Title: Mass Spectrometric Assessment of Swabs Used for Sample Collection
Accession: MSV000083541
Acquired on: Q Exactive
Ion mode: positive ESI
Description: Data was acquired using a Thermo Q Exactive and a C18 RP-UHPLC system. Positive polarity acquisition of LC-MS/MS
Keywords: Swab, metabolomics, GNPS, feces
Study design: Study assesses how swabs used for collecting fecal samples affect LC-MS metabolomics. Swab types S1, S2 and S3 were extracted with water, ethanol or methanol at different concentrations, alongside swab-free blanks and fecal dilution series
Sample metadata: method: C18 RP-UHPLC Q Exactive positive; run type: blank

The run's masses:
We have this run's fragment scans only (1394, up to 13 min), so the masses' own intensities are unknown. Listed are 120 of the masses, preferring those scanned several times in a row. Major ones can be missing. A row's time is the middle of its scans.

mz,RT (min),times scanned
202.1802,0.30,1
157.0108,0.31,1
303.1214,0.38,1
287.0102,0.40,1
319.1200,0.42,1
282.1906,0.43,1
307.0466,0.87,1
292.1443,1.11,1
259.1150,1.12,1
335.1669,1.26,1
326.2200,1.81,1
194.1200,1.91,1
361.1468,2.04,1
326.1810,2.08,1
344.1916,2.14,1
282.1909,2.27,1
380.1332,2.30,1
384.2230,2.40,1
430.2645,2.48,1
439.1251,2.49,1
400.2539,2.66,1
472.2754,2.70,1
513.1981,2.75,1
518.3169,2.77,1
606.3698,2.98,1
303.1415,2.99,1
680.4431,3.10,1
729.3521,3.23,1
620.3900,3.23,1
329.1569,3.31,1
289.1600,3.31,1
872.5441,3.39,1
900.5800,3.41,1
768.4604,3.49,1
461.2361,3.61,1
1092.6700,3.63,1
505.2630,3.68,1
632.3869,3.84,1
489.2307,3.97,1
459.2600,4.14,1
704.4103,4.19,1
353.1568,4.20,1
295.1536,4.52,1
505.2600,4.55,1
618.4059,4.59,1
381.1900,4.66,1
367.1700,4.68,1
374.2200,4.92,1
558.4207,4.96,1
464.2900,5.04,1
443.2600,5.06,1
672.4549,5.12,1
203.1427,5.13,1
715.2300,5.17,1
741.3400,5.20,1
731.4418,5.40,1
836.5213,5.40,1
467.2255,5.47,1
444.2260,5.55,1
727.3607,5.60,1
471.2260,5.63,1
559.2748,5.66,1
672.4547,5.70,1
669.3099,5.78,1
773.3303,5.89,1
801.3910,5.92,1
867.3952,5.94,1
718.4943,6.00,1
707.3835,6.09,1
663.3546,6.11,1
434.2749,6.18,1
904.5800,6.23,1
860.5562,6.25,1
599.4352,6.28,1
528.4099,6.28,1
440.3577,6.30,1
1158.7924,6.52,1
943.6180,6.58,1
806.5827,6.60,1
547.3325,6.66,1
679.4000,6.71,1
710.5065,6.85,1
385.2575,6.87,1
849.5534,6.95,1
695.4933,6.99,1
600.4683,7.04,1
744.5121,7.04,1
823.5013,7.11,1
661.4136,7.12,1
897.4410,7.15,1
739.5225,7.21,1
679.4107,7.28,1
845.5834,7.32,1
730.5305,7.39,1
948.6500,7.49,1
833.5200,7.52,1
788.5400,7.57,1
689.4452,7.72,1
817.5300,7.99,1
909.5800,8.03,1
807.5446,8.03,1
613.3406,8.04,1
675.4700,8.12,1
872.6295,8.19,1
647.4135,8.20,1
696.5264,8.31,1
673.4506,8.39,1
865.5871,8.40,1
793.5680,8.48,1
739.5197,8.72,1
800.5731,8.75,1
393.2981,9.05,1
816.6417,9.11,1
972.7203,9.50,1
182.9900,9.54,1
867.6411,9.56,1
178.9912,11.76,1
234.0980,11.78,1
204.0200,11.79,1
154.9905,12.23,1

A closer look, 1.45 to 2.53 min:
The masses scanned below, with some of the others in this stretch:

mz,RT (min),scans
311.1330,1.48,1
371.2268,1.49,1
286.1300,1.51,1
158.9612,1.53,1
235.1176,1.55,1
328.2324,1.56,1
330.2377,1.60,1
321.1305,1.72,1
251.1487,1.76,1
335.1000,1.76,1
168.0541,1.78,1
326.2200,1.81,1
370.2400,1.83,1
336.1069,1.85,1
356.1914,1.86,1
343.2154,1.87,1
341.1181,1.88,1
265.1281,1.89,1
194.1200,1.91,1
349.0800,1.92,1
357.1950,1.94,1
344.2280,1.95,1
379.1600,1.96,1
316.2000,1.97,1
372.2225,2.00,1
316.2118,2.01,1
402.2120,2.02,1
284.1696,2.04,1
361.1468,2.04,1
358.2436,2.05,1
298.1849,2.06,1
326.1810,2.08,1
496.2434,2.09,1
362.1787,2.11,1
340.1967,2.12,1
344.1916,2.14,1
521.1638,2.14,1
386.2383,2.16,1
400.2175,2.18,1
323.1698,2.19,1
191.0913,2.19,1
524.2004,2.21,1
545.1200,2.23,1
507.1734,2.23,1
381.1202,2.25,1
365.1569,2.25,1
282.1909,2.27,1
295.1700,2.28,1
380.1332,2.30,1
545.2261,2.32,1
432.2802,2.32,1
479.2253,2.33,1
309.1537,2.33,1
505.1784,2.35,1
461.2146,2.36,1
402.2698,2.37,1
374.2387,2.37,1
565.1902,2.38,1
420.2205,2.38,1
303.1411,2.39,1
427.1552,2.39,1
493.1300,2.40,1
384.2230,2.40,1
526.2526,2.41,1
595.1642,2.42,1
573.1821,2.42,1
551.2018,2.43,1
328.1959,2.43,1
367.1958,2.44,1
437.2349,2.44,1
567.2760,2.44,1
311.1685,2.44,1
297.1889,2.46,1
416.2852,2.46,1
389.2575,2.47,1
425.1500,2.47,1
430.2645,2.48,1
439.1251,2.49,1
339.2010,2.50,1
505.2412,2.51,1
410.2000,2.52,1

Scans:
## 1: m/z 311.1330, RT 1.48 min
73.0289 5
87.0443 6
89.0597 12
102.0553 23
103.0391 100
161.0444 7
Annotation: Low-mass fragments fit 103.0391 C4H7O3+, 102.0553 C4H8NO2+, 89.0597 C4H9O2+, 87.0443 C4H7O2+, 73.0289 C3H5O2+. Formula: undetermined. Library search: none.

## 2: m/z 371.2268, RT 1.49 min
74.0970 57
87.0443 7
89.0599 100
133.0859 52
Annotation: [M+H]+ of C16H34O9, probably Octaethylene glycol, OCCOCCOCCOCCOCCOCCOCCOCCO.
Assigned peaks: 87.0443 C4H7O2+; 89.0599 C4H9O2+ (*CCOCCO)
Ranked candidates for C16H34O9 [M+H]+: Octaethylene glycol, OCCOCCOCCOCCOCCOCCOCCOCCO: 0.76; something else: 0.24

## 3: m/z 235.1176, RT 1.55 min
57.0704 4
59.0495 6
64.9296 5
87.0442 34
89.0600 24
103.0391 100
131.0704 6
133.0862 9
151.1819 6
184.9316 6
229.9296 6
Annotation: Ion formula C10H19O6+; adduct and structure open.
Assigned peaks: 57.0704 C4H9+; 59.0495 C3H7O+; 87.0442 C4H7O2+; 89.0600 C4H9O2+; 103.0391 C4H7O3+; 131.0704 C6H11O3+
Ranked candidates: O=C1COCCOCCOCCOCCO1 as [M+H]+ (in silico): 0.12; O=C(CO)OCCOCCOCCOCCO as [M+H-H2O]+: 0.05; something else: 0.83

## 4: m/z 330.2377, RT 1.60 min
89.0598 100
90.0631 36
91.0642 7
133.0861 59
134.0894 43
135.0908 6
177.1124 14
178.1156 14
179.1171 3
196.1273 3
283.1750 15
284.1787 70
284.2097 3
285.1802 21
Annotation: Low-mass fragments fit 89.0598 C4H9O2+. Possible markers: 89.0598 (polyethylene glycol unit). Formula: undetermined. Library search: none.

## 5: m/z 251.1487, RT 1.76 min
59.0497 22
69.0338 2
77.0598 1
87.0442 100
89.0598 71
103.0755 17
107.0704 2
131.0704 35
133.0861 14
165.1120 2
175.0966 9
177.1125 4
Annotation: C11H23O6+; most likely C11H22O6 as [M+H]+. No structure assigned.
Assigned peaks: 59.0497 C3H7O+; 87.0442 C4H7O2+; 89.0598 C4H9O2+; 103.0755 C5H11O2+; 131.0704 C6H11O3+; 175.0966 C8H15O4+
Ranked candidates for C11H22O6 [M+H]+: methyl 3-[2-[2-(2-methoxyethoxy)ethoxy]ethoxy]propanoate, COCCOCCOCCOCCC(=O)OC: 0.22; something else: 0.78

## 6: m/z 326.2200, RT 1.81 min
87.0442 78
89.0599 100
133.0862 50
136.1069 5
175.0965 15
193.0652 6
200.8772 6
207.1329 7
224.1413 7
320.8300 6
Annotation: Low-mass fragments fit 89.0599 C4H9O2+, 87.0442 C4H7O2+. Possible markers: 89.0599 (polyethylene glycol unit). Formula: undetermined. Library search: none.

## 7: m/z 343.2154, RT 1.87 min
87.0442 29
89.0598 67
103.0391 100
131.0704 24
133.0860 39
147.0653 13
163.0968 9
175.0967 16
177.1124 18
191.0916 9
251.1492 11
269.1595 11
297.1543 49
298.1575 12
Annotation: Low-mass fragments fit 131.0704 C6H11O3+, 103.0391 C4H7O3+, 89.0598 C4H9O2+, 87.0442 C4H7O2+. Possible markers: 89.0598 (polyethylene glycol unit). Formula: undetermined. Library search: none.

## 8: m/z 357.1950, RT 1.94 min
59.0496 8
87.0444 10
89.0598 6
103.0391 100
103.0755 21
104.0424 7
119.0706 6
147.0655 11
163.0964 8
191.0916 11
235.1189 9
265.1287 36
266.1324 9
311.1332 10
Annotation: [M+NH4]+ of C14H26O9; best candidate, uncertain: CCOC(=O)COCCOCCOCCOCCOCC(=O)O. Class: Carboxylic acids and derivatives. What was isolated is the M+1 isotope of that ion.

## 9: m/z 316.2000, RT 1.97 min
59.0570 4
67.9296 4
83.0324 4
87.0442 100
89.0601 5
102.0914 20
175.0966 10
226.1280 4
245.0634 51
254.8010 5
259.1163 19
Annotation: Low-mass fragments fit 102.0914 C5H12NO+, 87.0442 C4H7O2+. Formula: undetermined. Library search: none.

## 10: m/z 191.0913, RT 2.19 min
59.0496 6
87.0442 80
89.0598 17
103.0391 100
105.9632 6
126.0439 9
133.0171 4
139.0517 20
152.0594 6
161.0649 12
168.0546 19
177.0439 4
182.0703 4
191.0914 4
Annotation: Tentative composition C8H15O5+. This spectrum alone may not be enough to confirm it.
Assigned peaks: 59.0496 C3H7O+; 87.0442 C4H7O2+; 89.0598 C4H9O2+; 103.0391 C4H7O3+; 191.0914 precursor
Ranked candidates for C8H14O5 [M+H]+: 2-(1,3-dioxolan-2-ylmethoxymethyl)-1,3-dioxolane, C1COC(COCC2OCCO2)O1: 0.22; 2-[2-[2-(2-hydroxyethoxy)ethenoxy]ethenoxy]ethanol, OCCOC=COC=COCCO: 0.03; something else: 0.75

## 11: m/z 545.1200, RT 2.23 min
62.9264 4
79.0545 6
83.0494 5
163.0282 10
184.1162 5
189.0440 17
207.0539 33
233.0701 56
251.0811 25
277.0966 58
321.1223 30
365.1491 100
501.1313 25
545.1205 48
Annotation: Precursor loses CO2 to 501.1313. Low-mass fragments fit 79.0545 C6H7+. Formula: undetermined. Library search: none.

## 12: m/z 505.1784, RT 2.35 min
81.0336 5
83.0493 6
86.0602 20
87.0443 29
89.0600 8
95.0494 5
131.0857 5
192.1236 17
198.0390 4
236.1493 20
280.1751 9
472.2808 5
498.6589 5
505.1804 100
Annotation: Low-mass fragments fit 131.0857 C10H11+, 95.0494 C6H7O+, 89.0600 C4H9O2+, 87.0443 C4H7O2+, 86.0602 C4H8NO+, 83.0493 C5H7O+, 81.0336 C5H5O+. Possible markers: 89.0600 (polyethylene glycol unit). Formula: undetermined. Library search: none.

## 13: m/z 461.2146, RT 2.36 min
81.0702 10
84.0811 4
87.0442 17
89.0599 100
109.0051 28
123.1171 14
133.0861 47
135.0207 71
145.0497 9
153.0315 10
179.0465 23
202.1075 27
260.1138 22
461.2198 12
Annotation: Tentative composition C18H38O11P+. This ion alone may not settle the call.
Assigned peaks: 81.0702 C6H9+; 87.0442 C4H7O2+; 89.0599 C4H9O2+; 109.0051 C2H6O3P+; 123.1171 C9H15+; 135.0207 C4H8O3P+; 145.0497 C6H9O4+; 153.0315 C4H10O4P+; 179.0465 C6H12O4P+; 461.2198 precursor

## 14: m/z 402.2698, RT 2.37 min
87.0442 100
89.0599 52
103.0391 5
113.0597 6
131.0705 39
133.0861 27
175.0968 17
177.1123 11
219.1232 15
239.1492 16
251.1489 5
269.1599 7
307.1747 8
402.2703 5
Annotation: C17H40NO9+; most likely C17H36O9 as [M+NH4]+. No structure assigned. Class: Organooxygen compounds.
Assigned peaks: 87.0442 C4H7O2+; 89.0599 C4H9O2+; 103.0391 C4H7O3+; 113.0597 C6H9O2+; 131.0705 C6H11O3+; 175.0968 C8H15O4+; 219.1232 C10H19O5+; 239.1492 C10H23O6+; 269.1599 C11H25O7+; 307.1747 C14H27O7+; 402.2703 precursor
Ranked candidates for C17H36O9 [M+NH4]+: COCCOCCOCCOCCOCCOCCOCCOCCO: 0.28; something else: 0.72

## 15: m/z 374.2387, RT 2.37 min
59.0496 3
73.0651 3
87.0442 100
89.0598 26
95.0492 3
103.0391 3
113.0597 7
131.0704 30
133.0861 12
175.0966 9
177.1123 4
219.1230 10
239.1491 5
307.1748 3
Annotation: Tentative composition C15H36NO9+.
Assigned peaks: 87.0442 C4H7O2+; 89.0598 C4H9O2+; 113.0597 C6H9O2+; 131.0704 C6H11O3+; 175.0966 C8H15O4+; 239.1491 C10H23O6+
Ranked candidates for C15H32O9 [M+NH4]+: COC(O)COCCOCCOCCOCCOCCOCCO: 0.41; something else: 0.59

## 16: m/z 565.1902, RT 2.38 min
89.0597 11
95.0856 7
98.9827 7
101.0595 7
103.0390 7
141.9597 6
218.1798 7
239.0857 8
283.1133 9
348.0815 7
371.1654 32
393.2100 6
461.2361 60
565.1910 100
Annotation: Low-mass fragments fit 103.0390 C4H7O3+, 95.0856 C7H11+, 89.0597 C4H9O2+. Possible markers: 89.0597 (polyethylene glycol unit). Formula: undetermined. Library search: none.

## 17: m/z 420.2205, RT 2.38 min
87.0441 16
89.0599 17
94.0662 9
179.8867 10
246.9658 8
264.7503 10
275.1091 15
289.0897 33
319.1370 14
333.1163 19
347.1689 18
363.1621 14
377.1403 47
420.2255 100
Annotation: Low-mass fragments fit 89.0599 C4H9O2+, 87.0441 C4H7O2+. Possible markers: 89.0599 (polyethylene glycol unit). Formula: undetermined. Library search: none.

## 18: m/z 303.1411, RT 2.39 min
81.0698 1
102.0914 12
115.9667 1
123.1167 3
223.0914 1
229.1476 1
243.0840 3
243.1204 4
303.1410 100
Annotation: Precursor loses C2H4O2 to 243.1204. Low-mass fragments fit 123.1167 C9H15+, 102.0914 C5H12NO+, 81.0698 C6H9+. Formula: undetermined. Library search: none.

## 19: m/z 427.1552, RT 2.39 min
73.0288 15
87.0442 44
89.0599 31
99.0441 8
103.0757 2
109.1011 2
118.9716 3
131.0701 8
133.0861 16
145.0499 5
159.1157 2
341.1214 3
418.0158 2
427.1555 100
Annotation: Low-mass fragments fit 145.0499 C6H9O4+, 109.1011 C8H13+, 103.0757 C5H11O2+, 99.0441 C5H7O2+, 89.0599 C4H9O2+, 87.0442 C4H7O2+, 73.0288 C3H5O2+. Possible markers: 89.0599 (polyethylene glycol unit). Formula: undetermined. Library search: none.

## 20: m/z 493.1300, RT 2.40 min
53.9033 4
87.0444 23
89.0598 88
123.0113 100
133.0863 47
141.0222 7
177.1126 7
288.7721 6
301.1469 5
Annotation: Low-mass fragments fit 89.0598 C4H9O2+, 87.0444 C4H7O2+. Possible markers: 89.0598 (polyethylene glycol unit). Formula: undetermined. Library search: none.

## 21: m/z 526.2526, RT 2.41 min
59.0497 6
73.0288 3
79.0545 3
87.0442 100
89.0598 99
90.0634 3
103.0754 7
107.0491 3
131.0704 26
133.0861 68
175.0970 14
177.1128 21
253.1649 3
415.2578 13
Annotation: Low-mass fragments fit 131.0704 C6H11O3+, 103.0754 C5H11O2+, 89.0598 C4H9O2+, 87.0442 C4H7O2+, 59.0497 C3H7O+. Possible markers: 89.0598 (polyethylene glycol unit). Formula: undetermined. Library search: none.

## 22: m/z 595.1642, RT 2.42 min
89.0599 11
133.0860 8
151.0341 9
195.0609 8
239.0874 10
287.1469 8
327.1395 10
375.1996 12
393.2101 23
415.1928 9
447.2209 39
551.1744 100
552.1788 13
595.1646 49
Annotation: Precursor loses CO2 to 551.1744. Low-mass fragments fit 89.0599 C4H9O2+. Formula: undetermined. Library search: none.

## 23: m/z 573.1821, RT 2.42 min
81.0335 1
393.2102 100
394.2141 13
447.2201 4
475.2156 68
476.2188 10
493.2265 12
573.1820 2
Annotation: Tentative composition C20H38NaO15S+.
Assigned peaks: 393.2102 C16H34NaO9+; 475.2156 C20H36NaO11+; 493.2265 C20H38NaO12+; 573.1820 precursor
Ranked candidates for C20H38O15S [M+Na]+: O=C(CCC(=O)OS(=O)(=O)O)OCCOCCOCCOCCOCCOCCOCCOCCO (in silico): 0.08; O=C(O)CCC(=O)OCCOCCOCCOCCOCCOCCOCCOCCOS(=O)(=O)O (in silico): 0.06; something else: 0.86

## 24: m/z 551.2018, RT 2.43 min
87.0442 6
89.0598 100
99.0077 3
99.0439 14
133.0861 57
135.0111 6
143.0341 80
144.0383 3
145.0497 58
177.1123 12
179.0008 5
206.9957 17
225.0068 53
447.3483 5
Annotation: C20H39O15S+; most likely C20H38O15S as [M+H]+. No structure assigned.
Assigned peaks: 87.0442 C4H7O2+; 89.0598 C4H9O2+; 99.0439 C5H7O2+; 135.0111 C4H7O3S+; 143.0341 C6H7O4+; 145.0497 C6H9O4+; 179.0008 C5H7O5S+; 206.9957 C6H7O6S+; 225.0068 C6H9O7S+
Ranked candidates for C20H38O15S [M+H]+: O=C(O)CC(C(=O)OCCOCCOCCOCCOCCOCCOCCOCCO)S(=O)(=O)O (in silico): 0.10; O=C(CC(C(=O)O)S(=O)(=O)O)OCCOCCOCCOCCOCCOCCOCCOCCO (in silico): 0.08; something else: 0.82

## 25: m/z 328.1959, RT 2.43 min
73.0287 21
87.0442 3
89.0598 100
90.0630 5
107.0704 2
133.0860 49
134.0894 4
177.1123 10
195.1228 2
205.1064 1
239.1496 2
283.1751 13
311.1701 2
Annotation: [M+NH4]+ of C13H26O8, probably O=COCCOCCOCCOCCOCCOCCO. Class: Carboxylic acids and derivatives.
Assigned peaks: 73.0287 C3H5O2+; 89.0598 C4H9O2+ (*CCOCCO); 283.1751 C12H27O7+
Ranked candidates for C13H26O8 [M+NH4]+: O=COCCOCCOCCOCCOCCOCCO: 0.75; something else: 0.25

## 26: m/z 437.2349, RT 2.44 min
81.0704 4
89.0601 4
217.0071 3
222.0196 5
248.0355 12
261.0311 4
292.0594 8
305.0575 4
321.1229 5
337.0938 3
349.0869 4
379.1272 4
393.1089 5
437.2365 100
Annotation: Tentative composition C18H38NaO10+. This ion alone may not settle the call.

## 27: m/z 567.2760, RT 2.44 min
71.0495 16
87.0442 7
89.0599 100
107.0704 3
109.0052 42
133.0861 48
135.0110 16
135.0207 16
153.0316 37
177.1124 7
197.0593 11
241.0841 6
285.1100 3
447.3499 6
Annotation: Low-mass fragments fit 89.0599 C4H9O2+, 87.0442 C4H7O2+, 71.0495 C4H7O+. Possible markers: 89.0599 (polyethylene glycol unit). Formula candidates: C27H44NaO11+ 0.09. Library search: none.

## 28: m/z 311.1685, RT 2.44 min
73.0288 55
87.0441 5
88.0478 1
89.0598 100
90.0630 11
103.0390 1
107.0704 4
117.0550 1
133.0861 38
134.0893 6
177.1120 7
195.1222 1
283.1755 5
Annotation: Comes out with scan 25, and the two masses fit one molecule, C13H26O8, as [M+NH4]+ there and [M+H]+ here. [M+H]+ of C13H26O8; best candidate, uncertain: O=COCCOCCOCCOCCOCCOCCO.
Assigned peaks: 73.0288 C3H5O2+; 87.0441 C4H7O2+; 89.0598 C4H9O2+; 283.1755 C12H27O7+
Ranked candidates for C13H26O8 [M+H]+: O=COCCOCCOCCOCCOCCOCCO: 0.66; something else: 0.34

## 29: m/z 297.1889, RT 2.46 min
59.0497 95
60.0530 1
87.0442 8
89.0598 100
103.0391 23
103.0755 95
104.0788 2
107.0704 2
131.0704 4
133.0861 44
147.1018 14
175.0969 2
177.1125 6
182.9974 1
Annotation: [M+H]+ of C13H28O7, probably hexaethylene glycol monomethyl ether, COCCOCCOCCOCCOCCOCCO. Class: Organooxygen compounds.
Assigned peaks: 59.0497 C3H7O+; 87.0442 C4H7O2+; 89.0598 C4H9O2+; 103.0391 C4H7O3+; 103.0755 C5H11O2+ (*CCOCCOC); 147.1018 C7H15O3+ (*CCOCCOCCOC)
Ranked candidates for C13H28O7 [M+H]+: hexaethylene glycol monomethyl ether, COCCOCCOCCOCCOCCOCCO: 0.70; something else: 0.30

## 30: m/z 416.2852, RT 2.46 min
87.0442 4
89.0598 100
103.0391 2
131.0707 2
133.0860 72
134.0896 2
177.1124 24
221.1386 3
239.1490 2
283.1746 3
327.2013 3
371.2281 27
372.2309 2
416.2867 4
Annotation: C18H42NO9+; most likely C18H38O9 as [M+NH4]+. No structure assigned. Class: Organooxygen compounds.
Assigned peaks: 89.0598 C4H9O2+; 371.2281 C16H35O9+; 416.2867 precursor
Ranked candidates for C18H38O9 [M+NH4]+: 3,6,9,12,15,18,21,24-octaoxahexacosan-1-ol, CCOCCOCCOCCOCCOCCOCCOCCOCCO: 0.41; something else: 0.59

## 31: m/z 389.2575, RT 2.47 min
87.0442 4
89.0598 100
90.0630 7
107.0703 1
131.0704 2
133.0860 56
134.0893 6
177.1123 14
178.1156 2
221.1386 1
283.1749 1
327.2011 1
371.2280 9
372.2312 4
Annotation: [M+NH4]+ of C16H34O9; best candidate, uncertain: Octaethylene glycol, OCCOCCOCCOCCOCCOCCOCCOCCO. What was isolated is the M+1 isotope of that ion.

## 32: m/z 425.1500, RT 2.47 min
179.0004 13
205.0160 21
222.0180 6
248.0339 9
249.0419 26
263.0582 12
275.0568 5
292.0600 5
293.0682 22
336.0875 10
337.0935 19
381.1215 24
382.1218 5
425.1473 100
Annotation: Likely iron adduct ion: FeC17H32NO6Na+.

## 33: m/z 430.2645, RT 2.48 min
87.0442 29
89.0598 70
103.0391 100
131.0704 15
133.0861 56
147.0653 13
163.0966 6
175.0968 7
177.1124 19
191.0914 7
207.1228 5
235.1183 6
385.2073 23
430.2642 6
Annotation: [M+NH4]+ of C18H36O10; best candidate, uncertain: CCOC(=O)COCCOCCOCCOCCOCCOCCOCCO. Class: Carboxylic acids and derivatives.
Assigned peaks: 87.0442 C4H7O2+; 89.0598 C4H9O2+; 103.0391 C4H7O3+; 131.0704 C6H11O3+; 147.0653 C6H11O4+; 163.0966 C7H15O4+; 175.0968 C8H15O4+; 191.0914 C8H15O5+; 207.1228 C9H19O5+; 235.1183 C10H19O6+; 385.2073 C16H33O10+; 430.2642 precursor
Ranked candidates for C18H36O10 [M+NH4]+: CCOC(=O)COCCOCCOCCOCCOCCOCCOCCO: 0.69; COC(=O)CCOCCOCCOCCOCCOCCOCCOCCO: 0.05; something else: 0.26

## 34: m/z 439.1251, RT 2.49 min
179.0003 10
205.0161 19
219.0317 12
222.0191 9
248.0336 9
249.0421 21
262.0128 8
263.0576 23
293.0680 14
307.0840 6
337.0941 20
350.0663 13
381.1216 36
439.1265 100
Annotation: Precursor loses C5H8O4 to 307.0840, C6H10O4 to 293.0680. Formula candidates: C21H19N4O7+ 0.14. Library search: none.

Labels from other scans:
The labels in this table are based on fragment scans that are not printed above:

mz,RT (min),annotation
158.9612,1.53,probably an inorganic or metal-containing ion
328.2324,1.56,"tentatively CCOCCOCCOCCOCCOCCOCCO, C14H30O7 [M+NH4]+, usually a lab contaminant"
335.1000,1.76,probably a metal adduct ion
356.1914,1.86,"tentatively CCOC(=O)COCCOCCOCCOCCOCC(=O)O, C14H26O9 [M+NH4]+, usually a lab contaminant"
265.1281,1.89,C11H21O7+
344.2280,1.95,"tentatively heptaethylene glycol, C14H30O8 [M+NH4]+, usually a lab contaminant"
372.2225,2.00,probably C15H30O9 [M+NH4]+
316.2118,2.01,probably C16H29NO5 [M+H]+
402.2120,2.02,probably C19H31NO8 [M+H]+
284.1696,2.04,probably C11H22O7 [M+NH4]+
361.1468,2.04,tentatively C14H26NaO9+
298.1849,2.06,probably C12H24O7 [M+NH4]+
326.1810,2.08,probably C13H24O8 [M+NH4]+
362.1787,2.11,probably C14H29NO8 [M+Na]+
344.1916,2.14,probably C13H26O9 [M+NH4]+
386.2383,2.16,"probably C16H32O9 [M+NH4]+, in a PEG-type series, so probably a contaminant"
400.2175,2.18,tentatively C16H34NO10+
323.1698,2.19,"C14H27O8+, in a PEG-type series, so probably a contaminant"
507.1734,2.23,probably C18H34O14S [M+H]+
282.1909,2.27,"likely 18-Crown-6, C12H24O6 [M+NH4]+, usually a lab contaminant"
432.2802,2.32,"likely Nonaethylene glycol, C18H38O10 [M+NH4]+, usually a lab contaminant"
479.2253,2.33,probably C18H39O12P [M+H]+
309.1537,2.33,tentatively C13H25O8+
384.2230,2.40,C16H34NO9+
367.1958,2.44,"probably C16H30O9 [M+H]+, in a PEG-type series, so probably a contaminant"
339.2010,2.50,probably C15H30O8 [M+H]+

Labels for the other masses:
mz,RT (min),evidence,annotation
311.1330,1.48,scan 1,no label
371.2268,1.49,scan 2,"likely Octaethylene glycol, C16H34O9 [M+H]+, usually a lab contaminant"
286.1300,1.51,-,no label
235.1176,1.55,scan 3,C10H19O6+
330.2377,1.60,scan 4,no label
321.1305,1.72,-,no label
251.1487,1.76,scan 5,probably C11H22O6 [M+H]+
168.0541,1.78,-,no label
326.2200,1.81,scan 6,no label
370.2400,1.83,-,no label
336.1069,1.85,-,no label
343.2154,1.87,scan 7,no label
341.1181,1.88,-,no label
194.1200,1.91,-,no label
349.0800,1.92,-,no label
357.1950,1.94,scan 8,perhaps an isotope peak of C14H30NO9+
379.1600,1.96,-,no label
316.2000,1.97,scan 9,no label
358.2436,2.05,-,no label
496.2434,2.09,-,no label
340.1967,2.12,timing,probably [M+H]+ of the molecule that gives 362.1787 (C14H29NO8)
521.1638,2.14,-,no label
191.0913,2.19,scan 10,tentatively C8H15O5+
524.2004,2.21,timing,probably [M+NH4]+ of the molecule that gives 507.1734 (C18H34O14S)
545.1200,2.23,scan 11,no label
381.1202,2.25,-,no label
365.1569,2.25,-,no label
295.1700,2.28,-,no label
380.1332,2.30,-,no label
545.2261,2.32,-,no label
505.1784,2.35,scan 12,no label
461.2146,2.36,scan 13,tentatively C18H38O11P+
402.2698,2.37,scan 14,probably C17H36O9 [M+NH4]+
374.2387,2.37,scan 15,tentatively C15H36NO9+
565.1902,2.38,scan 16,no label
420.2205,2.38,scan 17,no label
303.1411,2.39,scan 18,no label
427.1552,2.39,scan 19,no label
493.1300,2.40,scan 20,no label
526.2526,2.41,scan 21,no label
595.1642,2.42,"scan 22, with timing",probably [M+2Na-H]+ of the molecule that gives 551.2018 (C20H38O15S)
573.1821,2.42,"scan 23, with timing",probably [M+Na]+ of the molecule that gives 551.2018 (C20H38O15S)
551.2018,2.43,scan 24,probably C20H38O15S [M+H]+
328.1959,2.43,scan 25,"likely O=COCCOCCOCCOCCOCCOCCO, C13H26O8 [M+NH4]+, usually a lab contaminant"
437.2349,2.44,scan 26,tentatively C18H38NaO10+
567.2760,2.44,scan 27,no label
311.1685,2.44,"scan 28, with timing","probably [M+H]+ of the molecule that gives 328.1959 (likely O=COCCOCCOCCOCCOCCOCCO), usually a lab contaminant"
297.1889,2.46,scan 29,"likely hexaethylene glycol monomethyl ether, C13H28O7 [M+H]+, usually a lab contaminant"
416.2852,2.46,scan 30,"probably C18H38O9 [M+NH4]+, in a PEG-type series, so probably a contaminant"
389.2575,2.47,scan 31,perhaps an isotope peak of C16H38NO9+
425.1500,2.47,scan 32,probably an iron adduct ion
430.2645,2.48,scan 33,"tentatively CCOC(=O)COCCOCCOCCOCCOCCOCCOCCO, C18H36O10 [M+NH4]+, usually a lab contaminant"
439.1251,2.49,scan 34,no label
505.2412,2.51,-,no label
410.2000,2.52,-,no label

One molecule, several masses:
- At 2.11 min, 2 masses probably come from one molecule, C14H29NO8: 362.1787 [M+Na]+ and 340.1967 [M+H]+.
- At 2.23 min, 2 masses probably come from one molecule, C18H34O14S: 507.1734 [M+H]+ and 524.2004 [M+NH4]+.
- At 2.43 min, 3 masses probably come from one molecule, C20H38O15S: 551.2018 [M+H]+, 573.1821 [M+Na]+ and 595.1642 [M+2Na-H]+.
- At 2.43 min, 2 masses probably come from one molecule, likely O=COCCOCCOCCOCCOCCOCCO (C13H26O8), usually a lab contaminant: 328.1959 [M+NH4]+ and 311.1685 [M+H]+.